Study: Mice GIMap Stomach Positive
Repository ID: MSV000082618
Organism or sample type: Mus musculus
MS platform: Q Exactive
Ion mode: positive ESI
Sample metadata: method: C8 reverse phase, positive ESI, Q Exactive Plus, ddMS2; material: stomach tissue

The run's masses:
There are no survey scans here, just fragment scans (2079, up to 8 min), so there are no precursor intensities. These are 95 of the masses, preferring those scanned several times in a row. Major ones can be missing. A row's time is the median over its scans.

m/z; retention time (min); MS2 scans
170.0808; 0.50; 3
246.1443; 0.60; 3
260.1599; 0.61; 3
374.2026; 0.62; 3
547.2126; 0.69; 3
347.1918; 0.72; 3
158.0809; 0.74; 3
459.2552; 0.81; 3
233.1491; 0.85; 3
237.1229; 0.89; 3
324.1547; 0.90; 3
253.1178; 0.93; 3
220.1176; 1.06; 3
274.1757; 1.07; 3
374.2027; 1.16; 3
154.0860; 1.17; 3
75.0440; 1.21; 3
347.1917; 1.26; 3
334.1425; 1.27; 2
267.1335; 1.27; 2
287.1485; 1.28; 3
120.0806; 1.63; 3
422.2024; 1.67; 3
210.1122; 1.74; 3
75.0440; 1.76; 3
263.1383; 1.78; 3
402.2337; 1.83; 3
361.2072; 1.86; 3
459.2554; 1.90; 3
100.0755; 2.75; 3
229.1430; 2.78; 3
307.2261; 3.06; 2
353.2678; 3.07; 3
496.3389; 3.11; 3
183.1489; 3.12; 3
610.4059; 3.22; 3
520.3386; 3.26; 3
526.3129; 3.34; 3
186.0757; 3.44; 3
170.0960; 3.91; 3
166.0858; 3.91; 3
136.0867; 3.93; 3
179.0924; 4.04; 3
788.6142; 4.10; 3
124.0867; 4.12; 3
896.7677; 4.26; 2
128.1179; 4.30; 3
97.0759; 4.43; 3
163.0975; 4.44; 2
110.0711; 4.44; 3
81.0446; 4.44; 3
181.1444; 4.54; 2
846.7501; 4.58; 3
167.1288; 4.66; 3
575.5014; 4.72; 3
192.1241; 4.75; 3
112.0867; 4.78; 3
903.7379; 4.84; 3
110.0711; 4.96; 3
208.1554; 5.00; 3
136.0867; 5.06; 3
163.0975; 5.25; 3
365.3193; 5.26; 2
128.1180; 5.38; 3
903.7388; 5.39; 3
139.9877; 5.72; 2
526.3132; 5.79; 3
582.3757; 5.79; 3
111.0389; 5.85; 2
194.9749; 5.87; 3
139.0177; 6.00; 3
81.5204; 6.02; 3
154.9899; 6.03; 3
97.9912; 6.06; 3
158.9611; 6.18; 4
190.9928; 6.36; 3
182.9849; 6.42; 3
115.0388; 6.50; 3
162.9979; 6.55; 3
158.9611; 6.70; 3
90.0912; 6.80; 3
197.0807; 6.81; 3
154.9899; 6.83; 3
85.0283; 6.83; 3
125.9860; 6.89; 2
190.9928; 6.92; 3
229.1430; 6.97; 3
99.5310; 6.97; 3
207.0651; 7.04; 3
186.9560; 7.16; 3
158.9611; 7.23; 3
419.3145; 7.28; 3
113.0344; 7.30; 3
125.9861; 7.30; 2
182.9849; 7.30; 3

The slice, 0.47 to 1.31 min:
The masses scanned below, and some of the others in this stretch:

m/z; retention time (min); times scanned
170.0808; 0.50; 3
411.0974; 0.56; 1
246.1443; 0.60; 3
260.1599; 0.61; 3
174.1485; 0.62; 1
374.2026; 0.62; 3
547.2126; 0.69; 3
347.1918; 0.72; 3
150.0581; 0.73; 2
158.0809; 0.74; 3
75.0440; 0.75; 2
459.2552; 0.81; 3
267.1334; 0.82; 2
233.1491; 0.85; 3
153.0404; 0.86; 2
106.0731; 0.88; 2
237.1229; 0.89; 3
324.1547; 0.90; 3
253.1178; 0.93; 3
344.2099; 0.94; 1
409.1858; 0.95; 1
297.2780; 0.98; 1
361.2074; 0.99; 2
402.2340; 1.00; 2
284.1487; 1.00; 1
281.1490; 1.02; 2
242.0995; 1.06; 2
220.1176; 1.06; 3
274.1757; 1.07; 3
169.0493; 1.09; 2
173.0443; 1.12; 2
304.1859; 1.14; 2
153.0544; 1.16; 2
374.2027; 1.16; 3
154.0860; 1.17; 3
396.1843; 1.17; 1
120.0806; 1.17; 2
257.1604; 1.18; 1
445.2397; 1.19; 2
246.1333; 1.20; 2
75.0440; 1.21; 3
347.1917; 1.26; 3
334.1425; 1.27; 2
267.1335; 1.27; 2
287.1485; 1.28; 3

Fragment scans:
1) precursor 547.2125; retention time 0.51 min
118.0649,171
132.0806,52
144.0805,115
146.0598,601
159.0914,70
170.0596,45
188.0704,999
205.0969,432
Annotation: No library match. Ranked ion formulas (unconfirmed): C23H35N2O13+, score 0.76. If C23H35N2O13+: fragment formulas: 205.0969 C11H13N2O2+, 188.0704 C11H10NO2+, 170.0596 C11H8NO+, 159.0914 C10H11N2+, 146.0598 C9H8NO+, 144.0805 C10H10N+, 132.0806 C9H10N+, 118.0649 C8H8N+.

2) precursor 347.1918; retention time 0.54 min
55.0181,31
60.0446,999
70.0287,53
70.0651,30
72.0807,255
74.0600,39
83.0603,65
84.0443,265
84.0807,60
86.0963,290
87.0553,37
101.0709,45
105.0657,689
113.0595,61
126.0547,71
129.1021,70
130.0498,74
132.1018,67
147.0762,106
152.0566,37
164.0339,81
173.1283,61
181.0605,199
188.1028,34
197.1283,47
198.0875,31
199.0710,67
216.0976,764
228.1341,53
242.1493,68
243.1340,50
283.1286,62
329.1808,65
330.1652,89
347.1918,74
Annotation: [M+H]+ of C14H26N4O6; a weak lead is Ser-Gln-Ile, CCC(C)C(NC(=O)C(CCC(N)=O)NC(=O)C(N)CO)C(=O)O or something close to it. Likely class: Carboxylic acids and derivatives.
Peak formulas, by exact mass:
- m/z 347.1918 precursor
- m/z 330.1652 C14H24N3O6+
- m/z 329.1808 C14H25N4O5+
- m/z 283.1286 C13H19N2O5+
- m/z 243.1340 C11H19N2O4+
- m/z 242.1493 C11H20N3O3+
- m/z 228.1341 C10H18N3O3+
- m/z 216.0976 C8H14N3O4+
- m/z 199.0710 C8H11N2O4+
- m/z 197.1283 C10H17N2O2+
- m/z 181.0605 C8H9N2O3+
- m/z 173.1283 C8H17N2O2+
- m/z 164.0339 C8H6NO3+
- m/z 147.0762 C5H11N2O3+
- m/z 132.1018 C6H14NO2+
- m/z 130.0498 C5H8NO3+
- m/z 129.1021 C6H13N2O+
- m/z 126.0547 C6H8NO2+
- m/z 113.0595 C6H9O2+
- m/z 105.0657 C3H9N2O2+
- m/z 101.0709 C4H9N2O+
- m/z 86.0963 C5H12N+
- m/z 84.0807 C5H10N+
- m/z 84.0443 C4H6NO+
- m/z 83.0603 C4H7N2+
- m/z 72.0807 C4H10N+
- m/z 70.0287 C3H4NO+
- m/z 60.0446 C2H6NO+
Possible structures for C14H26N4O6 [M+H]+ (probability):
- Ser-Gln-Ile, CCC(C)C(NC(=O)C(CCC(N)=O)NC(=O)C(N)CO)C(=O)O: 13%
- Ser-Gln-Leu, CC(C)CC(NC(=O)C(CCC(N)=O)NC(=O)C(N)CO)C(=O)O: 10%
- something else: 77%

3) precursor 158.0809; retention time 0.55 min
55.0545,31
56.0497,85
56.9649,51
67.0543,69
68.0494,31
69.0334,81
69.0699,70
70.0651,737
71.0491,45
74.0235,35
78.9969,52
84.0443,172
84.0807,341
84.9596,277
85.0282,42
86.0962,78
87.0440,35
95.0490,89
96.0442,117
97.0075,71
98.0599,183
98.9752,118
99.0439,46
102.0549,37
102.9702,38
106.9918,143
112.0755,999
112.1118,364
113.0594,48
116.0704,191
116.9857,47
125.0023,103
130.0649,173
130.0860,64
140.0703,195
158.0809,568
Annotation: The ion is C7H12NO3+.
Peak formulas, by exact mass:
- m/z 158.0809 precursor
- m/z 140.0703 C7H10NO2+
- m/z 130.0860 C6H12NO2+
- m/z 116.0704 C5H10NO2+
- m/z 113.0594 C6H9O2+
- m/z 112.0755 C6H10NO+
- m/z 99.0439 C5H7O2+
- m/z 98.0599 C5H8NO+
- m/z 96.0442 C5H6NO+
- m/z 95.0490 C6H7O+
- m/z 86.0962 C5H12N+
- m/z 85.0282 C4H5O2+
- m/z 84.0807 C5H10N+
- m/z 84.0443 C4H6NO+
- m/z 71.0491 C4H7O+
- m/z 70.0651 C4H8N+
- m/z 69.0699 C5H9+
- m/z 69.0334 C4H5O+
- m/z 67.0543 C5H7+
- m/z 56.0497 C3H6N+

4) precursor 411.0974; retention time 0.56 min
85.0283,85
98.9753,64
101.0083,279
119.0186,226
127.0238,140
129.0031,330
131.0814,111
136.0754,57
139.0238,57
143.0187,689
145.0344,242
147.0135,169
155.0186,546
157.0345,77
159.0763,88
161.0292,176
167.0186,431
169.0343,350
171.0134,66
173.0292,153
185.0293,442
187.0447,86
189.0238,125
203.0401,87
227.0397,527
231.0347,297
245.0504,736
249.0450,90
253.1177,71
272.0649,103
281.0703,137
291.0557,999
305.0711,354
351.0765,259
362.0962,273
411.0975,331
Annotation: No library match. No formula scored well. Neutral losses: C2H4O2 to 351.0765, C6H12O6 to 231.0347. By mass alone: 159.0763 C6H11N2O3+, 136.0754 C8H10NO+, 131.0814 C5H11N2O2+, 85.0283 C4H5O2+.

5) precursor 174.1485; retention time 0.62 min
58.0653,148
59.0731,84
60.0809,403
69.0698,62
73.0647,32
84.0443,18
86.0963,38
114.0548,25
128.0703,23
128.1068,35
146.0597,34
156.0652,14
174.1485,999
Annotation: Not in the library, but it fragments like Valine betaine (CC(C)C(C(=O)[O-])[N+](C)(C)C) offset by +14.0157 = +CH2. 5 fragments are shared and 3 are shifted. That gives C9H19NO2 ([M+H]+). Reads as one more CH2 (methylated form or homolog). The scaffold is a hypothesis.
Peak formulas, by exact mass:
- m/z 174.1485 precursor
- m/z 86.0963 C5H12N+
- m/z 73.0647 C4H9O+
- m/z 69.0698 C5H9+
- m/z 60.0809 C3H10N+
- m/z 58.0653 C3H8N+

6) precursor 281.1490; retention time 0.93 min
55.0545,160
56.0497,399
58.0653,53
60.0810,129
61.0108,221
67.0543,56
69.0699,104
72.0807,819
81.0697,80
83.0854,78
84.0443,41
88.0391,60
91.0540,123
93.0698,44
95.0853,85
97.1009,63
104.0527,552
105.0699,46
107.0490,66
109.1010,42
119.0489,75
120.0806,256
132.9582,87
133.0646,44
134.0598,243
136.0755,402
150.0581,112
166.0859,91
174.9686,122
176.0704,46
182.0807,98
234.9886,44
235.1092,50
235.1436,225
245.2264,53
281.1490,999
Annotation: Likely formula C14H20N2O4 ([M+H]+, ion C14H21N2O4+). Likely class: Carboxylic acids and derivatives.
Peak formulas, by exact mass:
- m/z 281.1490 precursor
- m/z 235.1436 C13H19N2O2+
- m/z 182.0807 C9H12NO3+
- m/z 176.0704 C10H10NO2+
- m/z 166.0859 C9H12NO2+
- m/z 136.0755 C8H10NO+
- m/z 134.0598 C8H8NO+
- m/z 133.0646 C9H9O+
- m/z 120.0806 C8H10N+
- m/z 119.0489 C8H7O+
- m/z 109.1010 C8H13+
- m/z 107.0490 C7H7O+
- m/z 105.0699 C8H9+
- m/z 97.1009 C7H13+
- m/z 95.0853 C7H11+
- m/z 93.0698 C7H9+
- m/z 91.0540 C7H7+
- m/z 88.0391 C3H6NO2+
- m/z 84.0443 C4H6NO+
- m/z 83.0854 C6H11+
- m/z 81.0697 C6H9+
- m/z 72.0807 C4H10N+
- m/z 69.0699 C5H9+
- m/z 67.0543 C5H7+
- m/z 60.0810 C3H10N+
- m/z 58.0653 C3H8N+
- m/z 56.0497 C3H6N+
- m/z 55.0545 C4H7+

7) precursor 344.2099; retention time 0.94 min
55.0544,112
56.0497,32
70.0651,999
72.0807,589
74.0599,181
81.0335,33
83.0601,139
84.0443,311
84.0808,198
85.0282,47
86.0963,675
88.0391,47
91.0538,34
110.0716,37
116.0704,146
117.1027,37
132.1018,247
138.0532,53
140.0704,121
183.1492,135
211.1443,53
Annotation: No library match. No formula scored well. By mass alone: 140.0704 C7H10NO2+, 132.1018 C6H14NO2+, 116.0704 C5H10NO2+, 86.0963 C5H12N+, 84.0808 C5H10N+, 84.0443 C4H6NO+, 83.0601 C4H7N2+, 74.0599 C3H8NO+, 72.0807 C4H10N+, 70.0651 C4H8N+, 55.0544 C4H7+.

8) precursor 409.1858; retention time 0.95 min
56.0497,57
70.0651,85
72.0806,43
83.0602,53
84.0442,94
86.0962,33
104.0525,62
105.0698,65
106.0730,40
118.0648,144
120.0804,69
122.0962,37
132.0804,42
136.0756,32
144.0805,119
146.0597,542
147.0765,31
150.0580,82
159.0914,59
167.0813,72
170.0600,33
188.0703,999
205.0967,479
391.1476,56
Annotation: The ion is C22H25N4O4+.
Peak formulas, by exact mass:
- m/z 205.0967 C11H13N2O2+
- m/z 188.0703 C11H10NO2+
- m/z 167.0813 C8H11N2O2+
- m/z 159.0914 C10H11N2+
- m/z 146.0597 C9H8NO+
- m/z 144.0805 C10H10N+
- m/z 132.0804 C9H10N+
- m/z 120.0804 C8H10N+
- m/z 118.0648 C8H8N+
- m/z 105.0698 C8H9+
- m/z 84.0442 C4H6NO+
- m/z 83.0602 C4H7N2+
- m/z 72.0806 C4H10N+
- m/z 70.0651 C4H8N+
- m/z 56.0497 C3H6N+

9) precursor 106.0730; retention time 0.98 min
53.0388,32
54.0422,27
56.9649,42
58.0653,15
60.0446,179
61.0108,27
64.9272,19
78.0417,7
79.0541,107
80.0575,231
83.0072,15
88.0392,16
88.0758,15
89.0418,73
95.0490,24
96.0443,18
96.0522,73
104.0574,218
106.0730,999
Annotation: The ion is C8H9+. The selected precursor is its M+1 isotope peak.

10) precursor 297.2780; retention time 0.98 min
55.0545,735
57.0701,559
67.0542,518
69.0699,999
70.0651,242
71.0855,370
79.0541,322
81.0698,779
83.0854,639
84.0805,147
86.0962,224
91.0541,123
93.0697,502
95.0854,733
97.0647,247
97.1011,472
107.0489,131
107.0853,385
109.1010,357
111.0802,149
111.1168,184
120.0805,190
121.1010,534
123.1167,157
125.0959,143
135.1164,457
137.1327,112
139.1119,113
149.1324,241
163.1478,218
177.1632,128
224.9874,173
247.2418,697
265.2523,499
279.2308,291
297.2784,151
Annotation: Formula C19H36O2 ([M+H]+), rings plus double bonds: 2. No structure assigned.
Peak formulas, by exact mass:
- m/z 297.2784 precursor
- m/z 265.2523 C18H33O+
- m/z 247.2418 C18H31+
- m/z 163.1478 C12H19+
- m/z 149.1324 C11H17+
- m/z 139.1119 C9H15O+
- m/z 137.1327 C10H17+
- m/z 135.1164 C10H15+
- m/z 125.0959 C8H13O+
- m/z 123.1167 C9H15+
- m/z 121.1010 C9H13+
- m/z 111.1168 C8H15+
- m/z 111.0802 C7H11O+
- m/z 109.1010 C8H13+
- m/z 107.0853 C8H11+
- m/z 97.1011 C7H13+
- m/z 97.0647 C6H9O+
- m/z 95.0854 C7H11+
- m/z 93.0697 C7H9+
- m/z 91.0541 C7H7+
- m/z 83.0854 C6H11+
- m/z 81.0698 C6H9+
- m/z 79.0541 C6H7+
- m/z 71.0855 C5H11+
- m/z 69.0699 C5H9+
- m/z 67.0542 C5H7+
- m/z 57.0701 C4H9+
- m/z 55.0545 C4H7+

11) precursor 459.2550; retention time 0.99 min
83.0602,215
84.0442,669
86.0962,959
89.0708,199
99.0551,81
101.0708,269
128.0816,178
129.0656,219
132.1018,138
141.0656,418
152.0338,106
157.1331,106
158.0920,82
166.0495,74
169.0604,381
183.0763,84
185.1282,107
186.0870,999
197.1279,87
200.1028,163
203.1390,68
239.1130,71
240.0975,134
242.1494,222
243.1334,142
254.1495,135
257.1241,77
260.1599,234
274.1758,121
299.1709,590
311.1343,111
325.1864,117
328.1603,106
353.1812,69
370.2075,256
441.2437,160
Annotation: Likely formula C19H34N6O7 ([M+H]+, ion C19H35N6O7+).
Peak formulas, by exact mass:
- m/z 441.2437 C19H33N6O6+
- m/z 370.2075 C16H28N5O5+
- m/z 353.1812 C16H25N4O5+
- m/z 328.1603 C13H22N5O5+
- m/z 325.1864 C15H25N4O4+
- m/z 311.1343 C13H19N4O5+
- m/z 299.1709 C13H23N4O4+
- m/z 274.1758 C12H24N3O4+
- m/z 260.1599 C11H22N3O4+
- m/z 257.1241 C10H17N4O4+
- m/z 254.1495 C12H20N3O3+
- m/z 243.1334 C11H19N2O4+
- m/z 242.1494 C11H20N3O3+
- m/z 240.0975 C10H14N3O4+
- m/z 203.1390 C9H19N2O3+
- m/z 200.1028 C8H14N3O3+
- m/z 197.1279 C10H17N2O2+
- m/z 186.0870 C7H12N3O3+
- m/z 185.1282 C9H17N2O2+
- m/z 183.0763 C8H11N2O3+
- m/z 169.0604 C7H9N2O3+
- m/z 166.0495 C8H8NO3+
- m/z 158.0920 C6H12N3O2+
- m/z 157.1331 C8H17N2O+
- m/z 152.0338 C7H6NO3+
- m/z 141.0656 C6H9N2O2+
- m/z 132.1018 C6H14NO2+
- m/z 129.0656 C5H9N2O2+
- m/z 128.0816 C5H10N3O+
- m/z 101.0708 C4H9N2O+
- m/z 99.0551 C4H7N2O+
- m/z 89.0708 C3H9N2O+
- m/z 86.0962 C5H12N+
- m/z 84.0442 C4H6NO+
- m/z 83.0602 C4H7N2+

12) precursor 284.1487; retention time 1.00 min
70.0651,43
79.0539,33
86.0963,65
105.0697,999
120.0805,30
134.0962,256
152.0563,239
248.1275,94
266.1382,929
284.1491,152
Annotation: Likely formula C14H21NO5 ([M+H]+, ion C14H22NO5+).
Peak formulas, by exact mass:
- m/z 284.1491 precursor
- m/z 266.1382 C14H20NO4+
- m/z 248.1275 C14H18NO3+
- m/z 134.0962 C9H12N+
- m/z 105.0697 C8H9+
- m/z 86.0963 C5H12N+
- m/z 70.0651 C4H8N+
Possible structures for C14H21NO5 [M+H]+ (probability):
- 3,4,5,6-tetrahydroxy-2-(2-phenylethylamino)hexanal, O=CC(NCCc1ccccc1)C(O)C(O)C(O)CO: 14%
- OCC1OC(O)(CNCCc2ccccc2)C(O)C1O (in silico): 5%
- OC1COC(O)(CNCCc2ccccc2)C(O)C1O (in silico): 5%
- OCC1(O)OC(CNCCc2ccccc2)C(O)C1O: 3%
- something else: 73%

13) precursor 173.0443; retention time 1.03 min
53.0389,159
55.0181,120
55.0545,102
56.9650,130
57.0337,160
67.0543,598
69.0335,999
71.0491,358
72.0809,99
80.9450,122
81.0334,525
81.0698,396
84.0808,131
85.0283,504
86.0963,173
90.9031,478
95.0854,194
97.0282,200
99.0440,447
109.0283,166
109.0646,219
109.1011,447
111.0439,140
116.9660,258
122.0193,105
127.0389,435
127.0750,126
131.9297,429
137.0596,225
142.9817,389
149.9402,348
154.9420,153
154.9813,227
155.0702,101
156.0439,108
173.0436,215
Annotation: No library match. No formula scored well. Neutral losses: CH2O2 to 127.0389, CH2O2 + H2O to 109.0283, C2H2O3 to 99.0440. By mass alone: 127.0389 C6H7O3+, 111.0439 C6H7O2+, 109.0283 C6H5O2+, 99.0440 C5H7O2+, 97.0282 C5H5O2+, 85.0283 C4H5O2+, 81.0334 C5H5O+, 71.0491 C4H7O+, 69.0335 C4H5O+, 67.0543 C5H7+, 57.0337 C3H5O+, 55.0545 C4H7+, 55.0181 C3H3O+, 53.0389 C4H5+.

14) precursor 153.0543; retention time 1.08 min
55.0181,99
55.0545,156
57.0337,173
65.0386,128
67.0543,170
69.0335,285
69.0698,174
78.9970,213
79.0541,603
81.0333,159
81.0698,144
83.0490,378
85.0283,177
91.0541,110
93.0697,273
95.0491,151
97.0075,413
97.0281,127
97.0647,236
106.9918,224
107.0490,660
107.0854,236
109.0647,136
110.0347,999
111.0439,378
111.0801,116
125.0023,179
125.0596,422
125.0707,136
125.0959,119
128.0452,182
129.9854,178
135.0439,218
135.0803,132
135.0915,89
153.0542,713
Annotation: The ion is C8H9O3+.
Peak formulas, by exact mass:
- m/z 153.0542 precursor
- m/z 135.0439 C8H7O2+
- m/z 125.0596 C7H9O2+
- m/z 111.0439 C6H7O2+
- m/z 109.0647 C7H9O+
- m/z 107.0490 C7H7O+
- m/z 97.0647 C6H9O+
- m/z 97.0281 C5H5O2+
- m/z 95.0491 C6H7O+
- m/z 91.0541 C7H7+
- m/z 85.0283 C4H5O2+
- m/z 83.0490 C5H7O+
- m/z 81.0698 C6H9+
- m/z 81.0333 C5H5O+
- m/z 79.0541 C6H7+
- m/z 69.0698 C5H9+
- m/z 69.0335 C4H5O+
- m/z 67.0543 C5H7+
- m/z 65.0386 C5H5+
- m/z 57.0337 C3H5O+
- m/z 55.0545 C4H7+
- m/z 55.0181 C3H3O+

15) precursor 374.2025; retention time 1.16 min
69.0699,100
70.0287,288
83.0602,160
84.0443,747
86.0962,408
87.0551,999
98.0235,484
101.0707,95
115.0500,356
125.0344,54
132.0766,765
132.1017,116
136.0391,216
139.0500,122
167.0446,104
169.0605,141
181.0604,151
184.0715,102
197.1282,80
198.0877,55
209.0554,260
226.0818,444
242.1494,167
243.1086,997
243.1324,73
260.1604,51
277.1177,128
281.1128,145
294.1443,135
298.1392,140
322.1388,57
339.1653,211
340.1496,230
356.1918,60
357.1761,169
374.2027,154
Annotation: [M+H]+ of C15H27N5O6; a weak lead is Asn-Gln-Ile, CCC(C)C(NC(=O)C(CCC(N)=O)NC(=O)C(N)CC(N)=O)C(=O)O or something close to it.
Peak formulas, by exact mass:
- m/z 374.2027 precursor
- m/z 357.1761 C15H25N4O6+
- m/z 356.1918 C15H26N5O5+
- m/z 339.1653 C15H23N4O5+
- m/z 298.1392 C13H20N3O5+
- m/z 294.1443 C14H20N3O4+
- m/z 281.1128 C13H17N2O5+
- m/z 277.1177 C14H17N2O4+
- m/z 260.1604 C11H22N3O4+
- m/z 243.1086 C9H15N4O4+
- m/z 242.1494 C11H20N3O3+
- m/z 226.0818 C9H12N3O4+
- m/z 198.0877 C8H12N3O3+
- m/z 197.1282 C10H17N2O2+
- m/z 184.0715 C7H10N3O3+
- m/z 181.0604 C8H9N2O3+
- m/z 169.0605 C7H9N2O3+
- m/z 167.0446 C7H7N2O3+
- m/z 139.0500 C6H7N2O2+
- m/z 136.0391 C7H6NO2+
- m/z 132.1017 C6H14NO2+
- m/z 132.0766 C4H10N3O2+
- m/z 125.0344 C5H5N2O2+
- m/z 115.0500 C4H7N2O2+
- m/z 101.0707 C4H9N2O+
- m/z 98.0235 C4H4NO2+
- m/z 87.0551 C3H7N2O+
- m/z 86.0962 C5H12N+
- m/z 84.0443 C4H6NO+
- m/z 83.0602 C4H7N2+
- m/z 70.0287 C3H4NO+
- m/z 69.0699 C5H9+
Possible structures for C15H27N5O6 [M+H]+ (probability):
- Asn-Gln-Ile, CCC(C)C(NC(=O)C(CCC(N)=O)NC(=O)C(N)CC(N)=O)C(=O)O: 20%
- Asn-Gln-Leu, CC(C)CC(NC(=O)C(CCC(N)=O)NC(=O)C(N)CC(N)=O)C(=O)O: 11%
- something else: 69%

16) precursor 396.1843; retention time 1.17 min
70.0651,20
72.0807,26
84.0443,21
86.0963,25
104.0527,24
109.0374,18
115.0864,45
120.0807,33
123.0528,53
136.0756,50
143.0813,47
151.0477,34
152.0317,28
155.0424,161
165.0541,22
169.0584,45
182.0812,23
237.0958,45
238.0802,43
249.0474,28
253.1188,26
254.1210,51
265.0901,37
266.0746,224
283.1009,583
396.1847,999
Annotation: Comes out with scan 15, and the two masses fit one molecule, C15H27N5O6, as [M+H]+ there and [M+Na]+ here. The ion is then C15H27N5NaO6+.
Peak formulas, by exact mass:
- m/z 396.1847 precursor
- m/z 283.1009 C9H16N4NaO5+
- m/z 266.0746 C9H13N3NaO5+
- m/z 265.0901 C9H14N4NaO4+
- m/z 254.1210 C8H17N5NaO3+
- m/z 253.1188 C12H17N2O4+
- m/z 249.0474 C9H10N2NaO5+
- m/z 238.0802 C8H13N3NaO4+
- m/z 237.0958 C8H14N4NaO3+
- m/z 169.0584 C5H10N2NaO3+
- m/z 155.0424 C4H8N2NaO3+
- m/z 152.0317 C5H7NNaO3+
- m/z 151.0477 C5H8N2NaO2+
- m/z 143.0813 C6H11N2O2+
- m/z 136.0756 C8H10NO+
- m/z 123.0528 C4H8N2NaO+
- m/z 120.0807 C8H10N+
- m/z 115.0864 C5H11N2O+
- m/z 86.0963 C5H12N+
- m/z 72.0807 C4H10N+

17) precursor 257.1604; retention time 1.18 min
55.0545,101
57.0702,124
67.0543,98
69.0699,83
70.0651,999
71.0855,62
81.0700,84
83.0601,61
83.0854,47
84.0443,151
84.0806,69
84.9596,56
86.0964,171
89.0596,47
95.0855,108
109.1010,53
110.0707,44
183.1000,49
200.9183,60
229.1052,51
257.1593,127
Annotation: Best ion formula, uncertain: C11H21N4O3+. The call may need more than this one scan.
Peak formulas, by exact mass:
- m/z 257.1593 precursor
- m/z 110.0707 C5H8N3+
- m/z 109.1010 C8H13+
- m/z 95.0855 C7H11+
- m/z 86.0964 C5H12N+
- m/z 84.0806 C5H10N+
- m/z 84.0443 C4H6NO+
- m/z 83.0854 C6H11+
- m/z 83.0601 C4H7N2+
- m/z 81.0700 C6H9+
- m/z 71.0855 C5H11+
- m/z 70.0651 C4H8N+
- m/z 69.0699 C5H9+
- m/z 67.0543 C5H7+
- m/z 57.0702 C4H9+
- m/z 55.0545 C4H7+

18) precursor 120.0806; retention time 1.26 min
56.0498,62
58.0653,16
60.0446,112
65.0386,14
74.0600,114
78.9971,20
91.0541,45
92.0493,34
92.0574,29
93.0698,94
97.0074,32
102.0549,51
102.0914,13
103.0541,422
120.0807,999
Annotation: The ion is C8H10N+. Possibly formed in the source.
Peak formulas, by exact mass:
- m/z 120.0807 precursor
- m/z 103.0541 C8H7+
- m/z 93.0698 C7H9+
- m/z 92.0493 C6H6N+
- m/z 91.0541 C7H7+
- m/z 56.0498 C3H6N+

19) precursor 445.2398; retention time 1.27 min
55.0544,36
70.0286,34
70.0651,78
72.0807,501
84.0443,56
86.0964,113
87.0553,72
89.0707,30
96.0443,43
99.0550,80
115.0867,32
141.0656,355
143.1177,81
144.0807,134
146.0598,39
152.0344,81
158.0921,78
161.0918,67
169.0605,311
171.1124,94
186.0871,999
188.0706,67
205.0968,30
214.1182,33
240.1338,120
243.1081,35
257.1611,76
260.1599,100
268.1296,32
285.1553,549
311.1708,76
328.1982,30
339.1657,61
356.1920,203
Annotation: Likely formula C18H32N6O7 ([M+H]+, ion C18H33N6O7+). Likely class: Carboxylic acids and derivatives.
Peak formulas, by exact mass:
- m/z 356.1920 C15H26N5O5+
- m/z 339.1657 C15H23N4O5+
- m/z 311.1708 C14H23N4O4+
- m/z 285.1553 C12H21N4O4+
- m/z 260.1599 C11H22N3O4+
- m/z 257.1611 C11H21N4O3+
- m/z 240.1338 C11H18N3O3+
- m/z 188.0706 C11H10NO2+
- m/z 186.0871 C7H12N3O3+
- m/z 171.1124 C8H15N2O2+
- m/z 169.0605 C7H9N2O3+
- m/z 161.0918 C6H13N2O3+
- m/z 158.0921 C6H12N3O2+
- m/z 152.0344 C7H6NO3+
- m/z 144.0807 C10H10N+
- m/z 143.1177 C7H15N2O+
- m/z 141.0656 C6H9N2O2+
- m/z 99.0550 C4H7N2O+
- m/z 96.0443 C5H6NO+
- m/z 87.0553 C3H7N2O+
- m/z 86.0964 C5H12N+
- m/z 84.0443 C4H6NO+
- m/z 72.0807 C4H10N+
- m/z 70.0651 C4H8N+
Possible structures for C18H32N6O7 [M+H]+ (probability):
- CC(N)C(=O)NC(CC(N)=O)C(=O)NC(C(=O)NC(C)C(=O)NC(C)C(=O)O)C(C)C (in silico): 15%
- something else: 85%

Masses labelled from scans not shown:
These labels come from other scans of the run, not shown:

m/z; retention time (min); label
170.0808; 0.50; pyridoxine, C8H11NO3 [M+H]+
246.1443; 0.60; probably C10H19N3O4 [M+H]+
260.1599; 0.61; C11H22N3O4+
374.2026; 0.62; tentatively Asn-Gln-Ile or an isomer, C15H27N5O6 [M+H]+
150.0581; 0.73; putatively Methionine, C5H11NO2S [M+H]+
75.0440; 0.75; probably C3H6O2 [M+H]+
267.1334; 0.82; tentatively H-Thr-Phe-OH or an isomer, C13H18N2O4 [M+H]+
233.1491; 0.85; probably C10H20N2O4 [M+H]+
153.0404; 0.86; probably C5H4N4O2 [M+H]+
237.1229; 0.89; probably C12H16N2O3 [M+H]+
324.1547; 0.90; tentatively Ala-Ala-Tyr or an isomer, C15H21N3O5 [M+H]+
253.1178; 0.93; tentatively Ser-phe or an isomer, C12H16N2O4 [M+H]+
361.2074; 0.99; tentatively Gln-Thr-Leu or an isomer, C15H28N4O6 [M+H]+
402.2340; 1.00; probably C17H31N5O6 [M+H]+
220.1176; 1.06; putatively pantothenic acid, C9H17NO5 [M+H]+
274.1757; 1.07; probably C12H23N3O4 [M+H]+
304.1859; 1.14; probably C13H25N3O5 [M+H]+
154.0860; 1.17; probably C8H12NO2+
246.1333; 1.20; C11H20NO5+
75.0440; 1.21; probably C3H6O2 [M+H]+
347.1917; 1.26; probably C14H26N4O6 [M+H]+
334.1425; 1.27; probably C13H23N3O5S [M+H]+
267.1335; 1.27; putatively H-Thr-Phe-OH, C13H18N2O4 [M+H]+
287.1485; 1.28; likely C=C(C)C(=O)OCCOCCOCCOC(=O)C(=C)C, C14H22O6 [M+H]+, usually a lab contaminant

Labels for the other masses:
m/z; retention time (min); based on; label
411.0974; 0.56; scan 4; no label
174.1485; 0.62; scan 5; probably C9H19NO2 [M+H]+
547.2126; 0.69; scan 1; no label
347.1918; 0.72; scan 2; tentatively Ser-Gln-Ile or an isomer, C14H26N4O6 [M+H]+
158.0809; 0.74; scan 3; C7H12NO3+
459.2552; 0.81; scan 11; probably C19H34N6O7 [M+H]+
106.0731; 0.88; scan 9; perhaps an isotope peak of C8H9+
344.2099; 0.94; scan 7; no label
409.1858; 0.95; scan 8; C22H25N4O4+
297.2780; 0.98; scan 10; probably C19H36O2 [M+H]+
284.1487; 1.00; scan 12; probably C14H21NO5 [M+H]+
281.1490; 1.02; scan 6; probably C14H20N2O4 [M+H]+
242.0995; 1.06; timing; probably [M+Na]+ of the molecule that gives 220.1176 (putatively pantothenic acid)
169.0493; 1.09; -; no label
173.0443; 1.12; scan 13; no label
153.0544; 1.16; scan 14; C8H9O3+
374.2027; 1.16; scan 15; tentatively Asn-Gln-Ile or an isomer, C15H27N5O6 [M+H]+
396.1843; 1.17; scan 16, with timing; probably [M+Na]+ of the molecule that gives 374.2027 (tentatively Asn-Gln-Ile or an isomer)
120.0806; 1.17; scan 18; C8H10N+
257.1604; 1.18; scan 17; tentatively C11H21N4O3+
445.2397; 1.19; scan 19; probably C18H32N6O7 [M+H]+

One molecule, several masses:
- At 1.06 min, 2 masses probably come from one molecule, putatively pantothenic acid (C9H17NO5): 220.1176 [M+H]+ and 242.0995 [M+Na]+.
- At 1.16 min, 2 masses probably come from one molecule, tentatively Asn-Gln-Ile or an isomer (C15H27N5O6): 374.2027 [M+H]+ and 396.1843 [M+Na]+.